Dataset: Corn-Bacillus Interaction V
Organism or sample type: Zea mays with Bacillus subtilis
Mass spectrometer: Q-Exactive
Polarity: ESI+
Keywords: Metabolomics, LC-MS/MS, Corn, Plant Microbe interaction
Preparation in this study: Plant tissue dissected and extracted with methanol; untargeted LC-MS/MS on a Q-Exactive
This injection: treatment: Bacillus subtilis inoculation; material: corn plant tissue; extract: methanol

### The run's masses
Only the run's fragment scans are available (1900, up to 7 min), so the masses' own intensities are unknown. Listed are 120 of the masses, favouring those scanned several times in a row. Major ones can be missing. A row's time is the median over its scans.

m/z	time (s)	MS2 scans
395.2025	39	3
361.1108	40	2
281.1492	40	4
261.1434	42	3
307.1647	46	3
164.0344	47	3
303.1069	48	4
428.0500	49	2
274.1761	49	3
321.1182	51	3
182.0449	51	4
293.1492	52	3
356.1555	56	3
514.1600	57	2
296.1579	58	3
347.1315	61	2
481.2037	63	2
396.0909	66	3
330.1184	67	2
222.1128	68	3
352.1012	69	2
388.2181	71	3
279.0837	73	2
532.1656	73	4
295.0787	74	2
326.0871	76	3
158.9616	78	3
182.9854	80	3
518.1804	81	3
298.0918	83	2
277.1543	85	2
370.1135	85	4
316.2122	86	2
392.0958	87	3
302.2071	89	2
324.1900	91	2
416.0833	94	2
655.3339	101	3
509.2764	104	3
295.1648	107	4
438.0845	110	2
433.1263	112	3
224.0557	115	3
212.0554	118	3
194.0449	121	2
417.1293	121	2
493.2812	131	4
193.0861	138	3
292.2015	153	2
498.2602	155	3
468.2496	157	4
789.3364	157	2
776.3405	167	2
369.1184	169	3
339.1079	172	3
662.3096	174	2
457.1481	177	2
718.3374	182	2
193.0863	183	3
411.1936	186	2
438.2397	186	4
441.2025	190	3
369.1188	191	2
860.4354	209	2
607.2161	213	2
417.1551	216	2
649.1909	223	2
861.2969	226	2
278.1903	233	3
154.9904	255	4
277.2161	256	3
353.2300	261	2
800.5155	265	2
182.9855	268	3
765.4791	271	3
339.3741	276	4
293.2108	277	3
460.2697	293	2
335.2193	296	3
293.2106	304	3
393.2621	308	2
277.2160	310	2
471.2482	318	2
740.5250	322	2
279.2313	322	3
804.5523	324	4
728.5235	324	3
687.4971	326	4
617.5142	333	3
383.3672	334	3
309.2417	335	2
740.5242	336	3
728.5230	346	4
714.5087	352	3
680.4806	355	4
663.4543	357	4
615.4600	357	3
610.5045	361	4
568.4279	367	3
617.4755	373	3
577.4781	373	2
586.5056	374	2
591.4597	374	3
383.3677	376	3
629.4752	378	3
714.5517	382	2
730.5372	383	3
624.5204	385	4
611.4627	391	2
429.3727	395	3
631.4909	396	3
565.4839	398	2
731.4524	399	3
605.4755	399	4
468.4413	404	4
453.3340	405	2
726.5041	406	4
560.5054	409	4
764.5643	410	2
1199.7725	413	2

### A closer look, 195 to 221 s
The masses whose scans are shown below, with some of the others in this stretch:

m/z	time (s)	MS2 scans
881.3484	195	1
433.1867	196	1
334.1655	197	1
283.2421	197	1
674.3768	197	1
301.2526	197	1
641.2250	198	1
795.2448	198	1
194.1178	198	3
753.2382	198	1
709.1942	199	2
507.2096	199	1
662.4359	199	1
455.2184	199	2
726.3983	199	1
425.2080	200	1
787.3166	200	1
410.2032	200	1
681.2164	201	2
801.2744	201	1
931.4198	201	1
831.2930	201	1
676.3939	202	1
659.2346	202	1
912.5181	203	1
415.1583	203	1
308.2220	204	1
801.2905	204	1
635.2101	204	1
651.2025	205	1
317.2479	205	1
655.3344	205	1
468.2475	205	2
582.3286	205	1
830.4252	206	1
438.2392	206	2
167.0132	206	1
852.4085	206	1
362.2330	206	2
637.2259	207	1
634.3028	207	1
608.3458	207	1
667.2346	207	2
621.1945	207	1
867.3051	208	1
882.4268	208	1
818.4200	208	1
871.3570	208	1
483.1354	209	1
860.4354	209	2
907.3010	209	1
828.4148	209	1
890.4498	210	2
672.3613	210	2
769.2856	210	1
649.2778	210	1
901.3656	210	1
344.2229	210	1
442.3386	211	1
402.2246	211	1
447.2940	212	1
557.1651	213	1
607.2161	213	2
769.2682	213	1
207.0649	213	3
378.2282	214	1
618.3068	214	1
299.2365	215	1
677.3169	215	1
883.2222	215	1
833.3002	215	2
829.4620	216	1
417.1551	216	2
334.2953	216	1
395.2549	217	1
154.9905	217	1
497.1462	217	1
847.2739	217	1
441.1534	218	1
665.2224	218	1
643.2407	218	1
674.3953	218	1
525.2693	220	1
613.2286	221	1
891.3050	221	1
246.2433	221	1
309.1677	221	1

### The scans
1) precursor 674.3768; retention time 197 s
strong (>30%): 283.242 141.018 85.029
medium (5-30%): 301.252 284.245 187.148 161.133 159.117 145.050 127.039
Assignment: Likely formula C33H52O13 ([M+NH4]+, ion C33H56NO13+). (p = 0.92).
Assigned peaks:
  m/z 85.029 C4H5O2+
  m/z 127.039 C6H7O3+
  m/z 141.018 C6H5O4+
  m/z 145.050 C6H9O4+
  m/z 159.117 C12H15+
  m/z 161.133 C12H17+
  m/z 187.148 C14H19+
  m/z 283.242 C21H31+
  m/z 301.252 C21H33O+

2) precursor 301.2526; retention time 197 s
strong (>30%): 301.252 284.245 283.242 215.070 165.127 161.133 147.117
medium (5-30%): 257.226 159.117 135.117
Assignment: The ion is C21H33O+. (p = 1.00).
Assigned peaks:
  m/z 135.117 C10H15+
  m/z 147.117 C11H15+
  m/z 159.117 C12H15+
  m/z 161.133 C12H17+
  m/z 165.127 C11H17O+
  m/z 257.226 C19H29+ (loss of C2H4O)
  m/z 283.242 C21H31+ (loss of H2O)
  m/z 301.252 C21H33O+ (precursor)

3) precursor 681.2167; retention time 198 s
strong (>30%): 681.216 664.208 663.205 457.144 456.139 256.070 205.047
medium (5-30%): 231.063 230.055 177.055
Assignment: Likely formula C33H38O14 ([M+Na]+, ion C33H38NaO14+). (p = 0.95).
Assigned peaks:
  m/z 177.055 C10H9O3+
  m/z 205.047 C9H10NaO4+
  m/z 230.055 C11H11NaO4+•
  m/z 231.063 C11H12NaO4+
  m/z 256.070 C13H13NaO4+•
  m/z 663.205 C33H36NaO13+ (loss of H2O)
  m/z 681.216 C33H38NaO14+ (precursor)

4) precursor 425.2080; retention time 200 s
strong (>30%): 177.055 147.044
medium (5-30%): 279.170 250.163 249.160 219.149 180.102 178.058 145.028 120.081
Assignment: Likely formula C24H28N2O5 ([M+H]+, ion C24H29N2O5+). (p = 0.97).
Assigned peaks:
  m/z 120.081 C8H10N+
  m/z 145.028 C9H5O2+
  m/z 147.044 C9H7O2+
  m/z 177.055 C10H9O3+
  m/z 180.102 C10H14NO2+
  m/z 219.149 C13H19N2O+
  m/z 249.160 C14H21N2O2+
  m/z 279.170 C15H23N2O3+
Ranked candidates for C24H28N2O5 [M+H]+:
  COc1cc(C=CC(=O)NCCCCCNC(=O)C=Cc2ccc(O)cc2)ccc1O (in silico): 0.22
  not listed: 0.78

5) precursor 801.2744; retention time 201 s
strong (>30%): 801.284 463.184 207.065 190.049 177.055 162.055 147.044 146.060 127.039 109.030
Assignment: Not annotated.

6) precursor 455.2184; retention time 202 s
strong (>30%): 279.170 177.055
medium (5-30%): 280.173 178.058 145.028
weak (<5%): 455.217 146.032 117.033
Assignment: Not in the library, but it fragments like Diferuloyl putrescine (COc1cc(C=CC(=O)NCCCCNC(=O)C=Cc2ccc(O)c(OC)c2)ccc1O) offset by +14.0157 = +CH2. That gives C25H30N2O6 ([M+H]+). Reads as one more CH2 (methylated form or homolog). The link is tentative.
Assigned peaks:
  m/z 117.033 C8H5O+
  m/z 145.028 C9H5O2+
  m/z 177.055 C10H9O3+
  m/z 279.170 C15H23N2O3+
  m/z 455.217 C25H31N2O6+ (precursor)

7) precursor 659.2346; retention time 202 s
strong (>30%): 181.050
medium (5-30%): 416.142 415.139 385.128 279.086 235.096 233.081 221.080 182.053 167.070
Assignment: Appears at about the same time as scan 3, and the two masses fit one molecule, C33H38O14, as [M+Na]+ there and [M+H]+ here. The ion is then C33H39O14+.
Assigned peaks:
  m/z 167.070 C9H11O3+
  m/z 181.050 C9H9O4+
  m/z 221.080 C12H13O4+
  m/z 233.081 C13H13O4+
  m/z 235.096 C13H15O4+
  m/z 279.086 C14H15O6+
  m/z 385.128 C21H21O7+
  m/z 415.139 C22H23O8+

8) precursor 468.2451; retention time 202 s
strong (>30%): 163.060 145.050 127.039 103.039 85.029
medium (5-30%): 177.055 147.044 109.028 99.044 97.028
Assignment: Likely formula C20H34O11 ([M+NH4]+, ion C20H38NO11+). (p = 0.98).
Assigned peaks:
  m/z 85.029 C4H5O2+
  m/z 97.028 C5H5O2+
  m/z 99.044 C5H7O2+
  m/z 103.039 C4H7O3+
  m/z 109.028 C6H5O2+
  m/z 127.039 C6H7O3+
  m/z 145.050 C6H9O4+
  m/z 147.044 C9H7O2+
  m/z 163.060 C6H11O5+
  m/z 177.055 C10H9O3+

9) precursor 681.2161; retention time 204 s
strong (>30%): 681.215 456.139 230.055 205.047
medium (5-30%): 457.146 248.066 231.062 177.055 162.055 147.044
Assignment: Likely formula C33H38O14 ([M+Na]+, ion C33H38NaO14+). This scan alone may not settle the call. (p = 0.90).
Assigned peaks:
  m/z 147.044 C9H7O2+
  m/z 177.055 C10H9O3+
  m/z 205.047 C9H10NaO4+
  m/z 230.055 C11H11NaO4+•
  m/z 231.062 C11H12NaO4+
  m/z 248.066 C11H13NaO5+•
  m/z 457.146 C22H26NaO9+
  m/z 681.215 C33H38NaO14+ (precursor)

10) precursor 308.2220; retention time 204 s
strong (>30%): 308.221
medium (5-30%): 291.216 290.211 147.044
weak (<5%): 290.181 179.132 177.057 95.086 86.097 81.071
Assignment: Likely formula C18H29NO3 ([M+H]+, ion C18H30NO3+). (p = 0.94).
Assigned peaks:
  m/z 147.044 C9H7O2+
  m/z 290.211 C18H28NO2+ (loss of H2O)
  m/z 308.221 C18H30NO3+ (precursor)
Ranked candidates for C18H29NO3 [M+H]+:
  1-hydroxy-12-(5-hydroxy-6-methylpyridin-2-yl)dodecan-6-one, Cc1nc(CCCCCCC(=O)CCCCCO)ccc1O: 0.06
  12-(4-hydroxyanilino)dodecanoic acid, O=C(O)CCCCCCCCCCCNc1ccc(O)cc1: 0.04
  O=C(O)CC1(CN2CC3(CCCCC3)CC2=O)CCCCC1: 0.03
  not listed: 0.87

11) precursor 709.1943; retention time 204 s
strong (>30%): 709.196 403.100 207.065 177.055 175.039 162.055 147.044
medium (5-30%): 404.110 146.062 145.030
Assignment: Likely formula C30H38O18 ([M+Na]+, ion C30H38NaO18+). This scan alone may not settle the call. (p = 0.76).
Assigned peaks:
  m/z 147.044 C9H7O2+
  m/z 175.039 C10H7O3+
  m/z 177.055 C10H9O3+
  m/z 207.065 C11H11O4+
  m/z 403.100 C18H20NaO9+
  m/z 709.196 C30H38NaO18+ (precursor)

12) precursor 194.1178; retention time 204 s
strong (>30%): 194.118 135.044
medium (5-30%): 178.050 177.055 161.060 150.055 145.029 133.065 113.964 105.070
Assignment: Best ion formula, uncertain: C11H16NO2+.

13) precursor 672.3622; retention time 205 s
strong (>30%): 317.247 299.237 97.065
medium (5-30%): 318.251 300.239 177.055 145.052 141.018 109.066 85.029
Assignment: Best ion formula, uncertain: C33H54NO13+. This scan alone may not settle the call. (p = 0.78).
Assigned peaks:
  m/z 85.029 C4H5O2+
  m/z 97.065 C6H9O+
  m/z 141.018 C6H5O4+
  m/z 177.055 C10H9O3+
  m/z 299.237 C21H31O+
  m/z 317.247 C21H33O2+

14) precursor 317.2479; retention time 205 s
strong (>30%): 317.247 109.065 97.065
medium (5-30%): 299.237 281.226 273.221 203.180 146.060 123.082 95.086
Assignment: The ion is C21H33O2+. (p = 1.00).
Assigned peaks:
  m/z 95.086 C7H11+
  m/z 97.065 C6H9O+
  m/z 109.065 C7H9O+
  m/z 203.180 C15H23+
  m/z 273.221 C19H29O+ (loss of C2H4O)
  m/z 281.226 C21H29+ (loss of 2 H2O)
  m/z 299.237 C21H31O+ (loss of H2O)
  m/z 317.247 C21H33O2+ (precursor)

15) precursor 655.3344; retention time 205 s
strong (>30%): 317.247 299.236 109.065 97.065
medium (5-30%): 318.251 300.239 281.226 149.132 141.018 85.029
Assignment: Likely formula C33H50O13 ([M+H]+, ion C33H51O13+). (p = 0.99).
Assigned peaks:
  m/z 85.029 C4H5O2+
  m/z 97.065 C6H9O+
  m/z 109.065 C7H9O+
  m/z 141.018 C6H5O4+
  m/z 149.132 C11H17+
  m/z 281.226 C21H29+
  m/z 299.236 C21H31O+
  m/z 317.247 C21H33O2+

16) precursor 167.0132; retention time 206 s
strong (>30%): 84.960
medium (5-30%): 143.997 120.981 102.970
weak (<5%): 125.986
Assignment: Likely inorganic or metal-containing ion. (p = 0.80)

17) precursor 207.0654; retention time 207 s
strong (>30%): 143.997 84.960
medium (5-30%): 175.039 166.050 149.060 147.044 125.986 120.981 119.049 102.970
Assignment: Reads as calcium adduct ion (CaC5H15N2O4+). (p = 0.87)

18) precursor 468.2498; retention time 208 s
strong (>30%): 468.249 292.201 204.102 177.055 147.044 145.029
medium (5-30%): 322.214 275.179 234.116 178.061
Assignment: The ion is C26H34N3O5+. (p = 1.00).
Assigned peaks:
  m/z 145.029 C9H5O2+
  m/z 147.044 C9H7O2+
  m/z 177.055 C10H9O3+
  m/z 204.102 C12H14NO2+
  m/z 234.116 C16H14N2+•
  m/z 275.179 C21H23+
  m/z 292.201 C16H26N3O2+
  m/z 468.249 C26H34N3O5+ (precursor)

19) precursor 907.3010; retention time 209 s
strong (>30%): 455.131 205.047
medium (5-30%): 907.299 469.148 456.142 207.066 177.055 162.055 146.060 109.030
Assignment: Best ion formula, uncertain: C44H52NaO19+. (p = 0.51).
Assigned peaks:
  m/z 177.055 C10H9O3+
  m/z 205.047 C9H10NaO4+
  m/z 207.066 C11H11O4+
  m/z 455.131 C22H24NaO9+
  m/z 907.299 C44H52NaO19+ (precursor)

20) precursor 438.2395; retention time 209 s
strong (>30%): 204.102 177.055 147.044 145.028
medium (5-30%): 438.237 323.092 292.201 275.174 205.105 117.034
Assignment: Tentatively Dicoumaroyl Spermidine, O=C(C=Cc1ccc(O)cc1)NCCCCNCCCNC(=O)C=Cc1ccc(O)cc1 (C25H31N3O4, [M+H]+). (p = 0.55).
Assigned peaks:
  m/z 117.034 C8H5O+
  m/z 145.028 C9H5O2+
  m/z 147.044 C9H7O2+
  m/z 177.055 C10H9O3+
  m/z 204.102 C12H14NO2+
  m/z 275.174 C16H23N2O2+
  m/z 292.201 C16H26N3O2+
  m/z 438.237 C25H32N3O4+ (precursor)
Ranked candidates for C25H31N3O4 [M+H]+:
  Dicoumaroyl Spermidine, O=C(C=Cc1ccc(O)cc1)NCCCCNCCCNC(=O)C=Cc1ccc(O)cc1: 0.55
  NCCCNCCCCN(C(=O)C=Cc1ccc(O)cc1)C(=O)C=Cc1ccc(O)cc1: 0.04
  not listed: 0.41

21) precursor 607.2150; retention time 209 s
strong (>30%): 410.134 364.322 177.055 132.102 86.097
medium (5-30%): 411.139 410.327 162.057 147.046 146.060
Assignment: Small ions: 86.097 C5H12N+. Commonly read as 86.097 (leucine or isoleucine immonium), though other structures fit.

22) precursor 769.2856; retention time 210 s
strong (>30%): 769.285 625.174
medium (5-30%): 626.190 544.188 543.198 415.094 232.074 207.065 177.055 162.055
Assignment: No annotation.

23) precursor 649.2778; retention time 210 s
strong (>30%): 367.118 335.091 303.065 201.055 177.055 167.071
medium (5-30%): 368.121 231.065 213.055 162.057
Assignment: Likely formula C35H40N2O10 ([M+H]+, ion C35H41N2O10+). (p = 0.83).
Assigned peaks:
  m/z 167.071 C9H11O3+
  m/z 177.055 C10H9O3+
  m/z 201.055 C12H9O3+
  m/z 213.055 C13H9O3+
  m/z 231.065 C13H11O4+
  m/z 303.065 C19H11O4+
  m/z 335.091 C20H15O5+
  m/z 367.118 C21H19O6+
Ranked candidates for C35H40N2O10 [M+H]+:
  COc1cc(C=CC(=O)NCCCCNC(=O)C=Cc2cc(OC)c3c(c2)C(CO)C(c2cc(OC)c(O)c(OC)c2)O3)ccc1O (in silico): 0.10
  not listed: 0.90

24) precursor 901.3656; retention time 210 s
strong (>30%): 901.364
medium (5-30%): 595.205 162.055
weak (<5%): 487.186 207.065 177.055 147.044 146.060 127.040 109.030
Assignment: Best ion formula, uncertain: C48H54N4NaO12+. Another ion of the same compound would help confirm this. (p = 0.71).
Assigned peaks:
  m/z 127.040 C7H6NNa+•
  m/z 146.060 C9H8NO+
  m/z 147.044 C9H7O2+
  m/z 162.055 C9H8NO2+
  m/z 177.055 C10H9O3+
  m/z 901.364 C48H54N4NaO12+ (precursor)

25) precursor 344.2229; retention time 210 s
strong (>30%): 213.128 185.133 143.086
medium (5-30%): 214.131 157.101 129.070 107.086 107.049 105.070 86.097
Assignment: The ion is C21H30NO3+. (p = 0.93).
Assigned peaks:
  m/z 86.097 C5H12N+
  m/z 105.070 C8H9+
  m/z 107.049 C7H7O+
  m/z 107.086 C8H11+
  m/z 129.070 C10H9+
  m/z 143.086 C11H11+
  m/z 157.101 C12H13+
  m/z 185.133 C14H17+
  m/z 213.128 C15H17O+

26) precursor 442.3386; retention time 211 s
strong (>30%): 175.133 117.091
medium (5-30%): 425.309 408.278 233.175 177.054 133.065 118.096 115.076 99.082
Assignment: [M+NH4]+ of C21H44O8, probably PPG (7), CC(O)COC(C)COC(C)COC(C)COC(C)COC(C)COC(C)CO. (p = 0.73). Likely class: Organooxygen compounds.
Assigned peaks:
  m/z 115.076 C6H11O2+
  m/z 117.091 C6H13O2+
  m/z 133.065 C9H9O+
  m/z 175.133 C9H19O3+
  m/z 233.175 C12H25O4+
  m/z 425.309 C21H45O8+ (loss of NH3)
Ranked candidates for C21H44O8 [M+NH4]+:
  PPG (7), CC(O)COC(C)COC(C)COC(C)COC(C)COC(C)COC(C)CO: 0.73
  CC(O)COCC(C)OCC(C)OCC(C)OCC(C)OCC(C)OCC(C)O: 0.04
  not listed: 0.23

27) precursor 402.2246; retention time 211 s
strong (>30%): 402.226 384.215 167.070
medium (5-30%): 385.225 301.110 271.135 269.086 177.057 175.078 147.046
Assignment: Best ion formula, uncertain: C21H33NNaO5+. Another ion of the same compound would help confirm this.

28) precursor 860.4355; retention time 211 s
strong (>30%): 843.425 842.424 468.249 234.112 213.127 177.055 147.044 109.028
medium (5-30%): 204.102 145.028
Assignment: Losses from the precursor: H2O to 842.424.

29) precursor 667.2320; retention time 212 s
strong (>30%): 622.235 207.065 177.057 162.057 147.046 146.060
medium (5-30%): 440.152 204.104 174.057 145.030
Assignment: No confident match or formula.

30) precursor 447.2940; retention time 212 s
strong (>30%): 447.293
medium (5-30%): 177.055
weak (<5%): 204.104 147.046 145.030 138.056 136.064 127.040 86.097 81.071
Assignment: Comes out with scan 26, and together they fit one molecule, C21H44O8, as [M+NH4]+ there and [M+Na]+ here. From this scan alone: Small ions: 81.071 C6H9+.

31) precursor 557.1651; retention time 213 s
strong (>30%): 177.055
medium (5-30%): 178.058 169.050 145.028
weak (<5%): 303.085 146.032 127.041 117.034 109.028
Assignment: The ion is C28H29O12+. (p = 0.91).
Assigned peaks:
  m/z 109.028 C6H5O2+
  m/z 145.028 C9H5O2+
  m/z 169.050 C8H9O4+
  m/z 177.055 C10H9O3+

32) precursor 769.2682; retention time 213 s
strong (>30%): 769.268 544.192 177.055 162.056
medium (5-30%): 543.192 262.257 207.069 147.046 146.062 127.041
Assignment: No confident match or formula.

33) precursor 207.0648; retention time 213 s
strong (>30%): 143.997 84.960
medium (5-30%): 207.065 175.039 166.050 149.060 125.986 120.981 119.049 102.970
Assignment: Reads as calcium adduct ion (CaC5H15N2O4+). (p = 0.87)

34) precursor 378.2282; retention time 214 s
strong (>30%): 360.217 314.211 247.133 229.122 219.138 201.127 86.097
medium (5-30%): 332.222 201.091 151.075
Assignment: Likely formula C21H31NO5 ([M+H]+, ion C21H32NO5+). (p = 0.96).
Assigned peaks:
  m/z 86.097 C5H12N+
  m/z 151.075 C9H11O2+
  m/z 201.091 C13H13O2+
  m/z 201.127 C14H17O+
  m/z 219.138 C14H19O2+
  m/z 229.122 C15H17O2+
  m/z 247.133 C15H19O3+
  m/z 314.211 C20H28NO2+ (loss of CH2O2 + H2O)
  m/z 332.222 C20H30NO3+ (loss of CH2O2)
  m/z 360.217 C21H30NO4+ (loss of H2O)

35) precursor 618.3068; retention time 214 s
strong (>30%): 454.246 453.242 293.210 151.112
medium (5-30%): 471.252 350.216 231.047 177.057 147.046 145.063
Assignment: Best ion formula, uncertain: C28H48N3O10S+. (p = 0.67).
Assigned peaks:
  m/z 145.063 C8H7N3+•
  m/z 151.112 C10H15O+
  m/z 293.210 C18H29O3+
  m/z 453.242 C23H37N2O5S+
Ranked candidates for C28H47N3O10S [M+H]+:
  CCCCCC(O)C(C=CC(=O)CCCCCCCC(=O)O)SCC(NC(=O)CCC(N)C(=O)O)C(=O)NCC(=O)O (in silico): 0.13
  not listed: 0.87

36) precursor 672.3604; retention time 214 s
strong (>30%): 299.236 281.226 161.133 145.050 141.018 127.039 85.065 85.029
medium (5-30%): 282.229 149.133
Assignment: Comes out with scan 15, and together they fit one molecule, C33H50O13, as [M+H]+ there and [M+NH4]+ here. So this ion is probably C33H54NO13+.
Assigned peaks:
  m/z 85.029 C4H5O2+
  m/z 85.065 C5H9O+
  m/z 127.039 C6H7O3+
  m/z 141.018 C6H5O4+
  m/z 145.050 C6H9O4+
  m/z 149.133 C11H17+
  m/z 161.133 C12H17+
  m/z 281.226 C21H29+
  m/z 299.236 C21H31O+

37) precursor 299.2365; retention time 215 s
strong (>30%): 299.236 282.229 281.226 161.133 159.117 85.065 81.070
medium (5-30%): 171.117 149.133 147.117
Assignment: The ion is C21H31O+. (p = 1.00).
Assigned peaks:
  m/z 81.070 C6H9+
  m/z 85.065 C5H9O+
  m/z 147.117 C11H15+
  m/z 149.133 C11H17+
  m/z 159.117 C12H15+
  m/z 161.133 C12H17+
  m/z 171.117 C13H15+
  m/z 281.226 C21H29+ (loss of H2O)
  m/z 299.236 C21H31O+ (precursor)

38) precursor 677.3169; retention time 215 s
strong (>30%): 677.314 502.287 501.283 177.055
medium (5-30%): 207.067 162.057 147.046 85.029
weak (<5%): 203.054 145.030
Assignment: Best ion formula, uncertain: C33H50NaO13+. (p = 0.73).
Assigned peaks:
  m/z 85.029 C4H5O2+
  m/z 177.055 C10H9O3+
  m/z 203.054 C8H11O6+
  m/z 501.283 C27H42NaO7+
  m/z 677.314 C33H50NaO13+ (precursor)

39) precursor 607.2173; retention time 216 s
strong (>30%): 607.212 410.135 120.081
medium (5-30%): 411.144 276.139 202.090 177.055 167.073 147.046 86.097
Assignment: Small ions: 120.081 C8H10N+, 86.097 C5H12N+. Commonly read as 120.081 (phenylalanine immonium), 86.097 (leucine or isoleucine immonium), though other structures fit.

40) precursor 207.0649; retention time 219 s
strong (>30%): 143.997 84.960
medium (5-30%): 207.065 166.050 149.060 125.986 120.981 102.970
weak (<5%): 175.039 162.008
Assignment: Reads as calcium adduct ion (CaC5H15N2O4+). (p = 0.87)

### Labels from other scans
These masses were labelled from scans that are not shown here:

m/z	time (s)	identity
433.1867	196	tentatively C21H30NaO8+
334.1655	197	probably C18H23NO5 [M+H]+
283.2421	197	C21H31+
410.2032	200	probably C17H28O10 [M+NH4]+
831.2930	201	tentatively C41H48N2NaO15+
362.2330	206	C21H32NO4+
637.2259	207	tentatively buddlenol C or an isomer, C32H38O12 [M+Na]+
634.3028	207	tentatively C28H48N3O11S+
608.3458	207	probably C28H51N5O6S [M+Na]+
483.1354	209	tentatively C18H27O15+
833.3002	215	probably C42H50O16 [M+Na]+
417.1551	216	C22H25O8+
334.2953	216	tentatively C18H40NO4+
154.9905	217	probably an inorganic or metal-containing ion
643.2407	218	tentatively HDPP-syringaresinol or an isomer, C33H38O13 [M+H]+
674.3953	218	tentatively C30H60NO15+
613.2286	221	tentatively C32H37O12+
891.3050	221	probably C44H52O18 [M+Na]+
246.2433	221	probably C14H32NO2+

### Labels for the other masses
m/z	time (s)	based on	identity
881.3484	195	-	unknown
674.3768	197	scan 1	probably C33H52O13 [M+NH4]+
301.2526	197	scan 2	C21H33O+
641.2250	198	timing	probably [M+H-H2O]+ of the molecule that gives 659.2346 (C33H38O14)
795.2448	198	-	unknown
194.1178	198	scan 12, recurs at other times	tentatively C11H16NO2+ (perhaps background, or a peak's tail)
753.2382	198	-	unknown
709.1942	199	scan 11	probably C30H38O18 [M+Na]+
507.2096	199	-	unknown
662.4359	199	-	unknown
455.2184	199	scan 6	probably C25H30N2O6 [M+H]+
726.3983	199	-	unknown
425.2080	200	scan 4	probably C24H28N2O5 [M+H]+
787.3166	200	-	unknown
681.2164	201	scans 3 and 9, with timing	probably [M+Na]+ of the molecule that gives 659.2346 (C33H38O14)
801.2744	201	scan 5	unknown
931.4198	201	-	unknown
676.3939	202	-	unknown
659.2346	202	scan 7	probably C33H38O14 [M+H]+
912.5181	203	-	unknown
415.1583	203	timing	probably [M+Na]+ of the molecule that gives 410.2032 (C17H28O10)
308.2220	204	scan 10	probably C18H29NO3 [M+H]+
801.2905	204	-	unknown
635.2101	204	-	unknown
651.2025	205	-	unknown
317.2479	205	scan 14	C21H33O2+
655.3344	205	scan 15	probably C33H50O13 [M+H]+
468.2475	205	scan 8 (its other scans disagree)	probably C20H34O11 [M+NH4]+
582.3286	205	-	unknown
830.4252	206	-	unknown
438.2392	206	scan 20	tentatively Dicoumaroyl Spermidine, C25H31N3O4 [M+H]+
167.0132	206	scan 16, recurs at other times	probably an inorganic or metal-containing ion (perhaps background, or a peak's tail)
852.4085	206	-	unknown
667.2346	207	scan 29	unknown
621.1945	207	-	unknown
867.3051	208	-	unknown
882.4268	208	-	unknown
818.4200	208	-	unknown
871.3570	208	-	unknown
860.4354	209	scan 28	unknown
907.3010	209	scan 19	tentatively C44H52NaO19+
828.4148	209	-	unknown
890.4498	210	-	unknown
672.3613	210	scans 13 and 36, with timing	probably [M+NH4]+ of the molecule that gives 655.3344 (C33H50O13)
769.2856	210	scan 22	unknown
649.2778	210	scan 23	probably C35H40N2O10 [M+H]+
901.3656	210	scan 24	tentatively C48H54N4NaO12+
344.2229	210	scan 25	C21H30NO3+
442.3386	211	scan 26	likely PPG (7), C21H44O8 [M+NH4]+, usually a lab contaminant
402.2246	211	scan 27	tentatively C21H33NNaO5+
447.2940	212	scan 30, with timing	probably [M+Na]+ of the molecule that gives 442.3386 (likely PPG (7)), usually a lab contaminant
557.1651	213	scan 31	C28H29O12+
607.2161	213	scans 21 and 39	unknown
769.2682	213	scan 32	unknown
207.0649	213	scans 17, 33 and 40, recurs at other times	probably a calcium adduct ion (perhaps background, or a peak's tail)
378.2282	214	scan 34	probably C21H31NO5 [M+H]+
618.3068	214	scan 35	tentatively C28H48N3O10S+
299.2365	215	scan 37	C21H31O+
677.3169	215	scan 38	tentatively C33H50NaO13+
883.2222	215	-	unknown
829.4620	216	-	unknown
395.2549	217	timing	probably [M+NH4]+ of the molecule that gives 378.2282 (C21H31NO5)
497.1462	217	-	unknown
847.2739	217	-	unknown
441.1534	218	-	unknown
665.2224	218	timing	probably [M+Na]+ of the molecule that gives 643.2407 (tentatively HDPP-syringaresinol or an isomer)
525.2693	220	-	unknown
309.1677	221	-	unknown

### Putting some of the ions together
- At 200 s, 2 masses probably come from one molecule, C17H28O10: 410.2032 [M+NH4]+ and 415.1583 [M+Na]+.
- At 202 s, 3 masses probably come from one molecule, C33H38O14: 659.2346 [M+H]+, 681.2164 [M+Na]+ and 641.2250 [M+H-H2O]+.
- At 205 s, 2 masses probably come from one molecule, C33H50O13: 655.3344 [M+H]+ and 672.3613 [M+NH4]+.
- At 211 s, 2 masses probably come from one molecule, likely PPG (7) (C21H44O8), usually a lab contaminant: 442.3386 [M+NH4]+ and 447.2940 [M+Na]+.
- At 214 s, 2 masses probably come from one molecule, C21H31NO5: 378.2282 [M+H]+ and 395.2549 [M+NH4]+.
- At 218 s, 2 masses probably come from one molecule, tentatively HDPP-syringaresinol or an isomer (C33H38O13): 643.2407 [M+H]+ and 665.2224 [M+Na]+.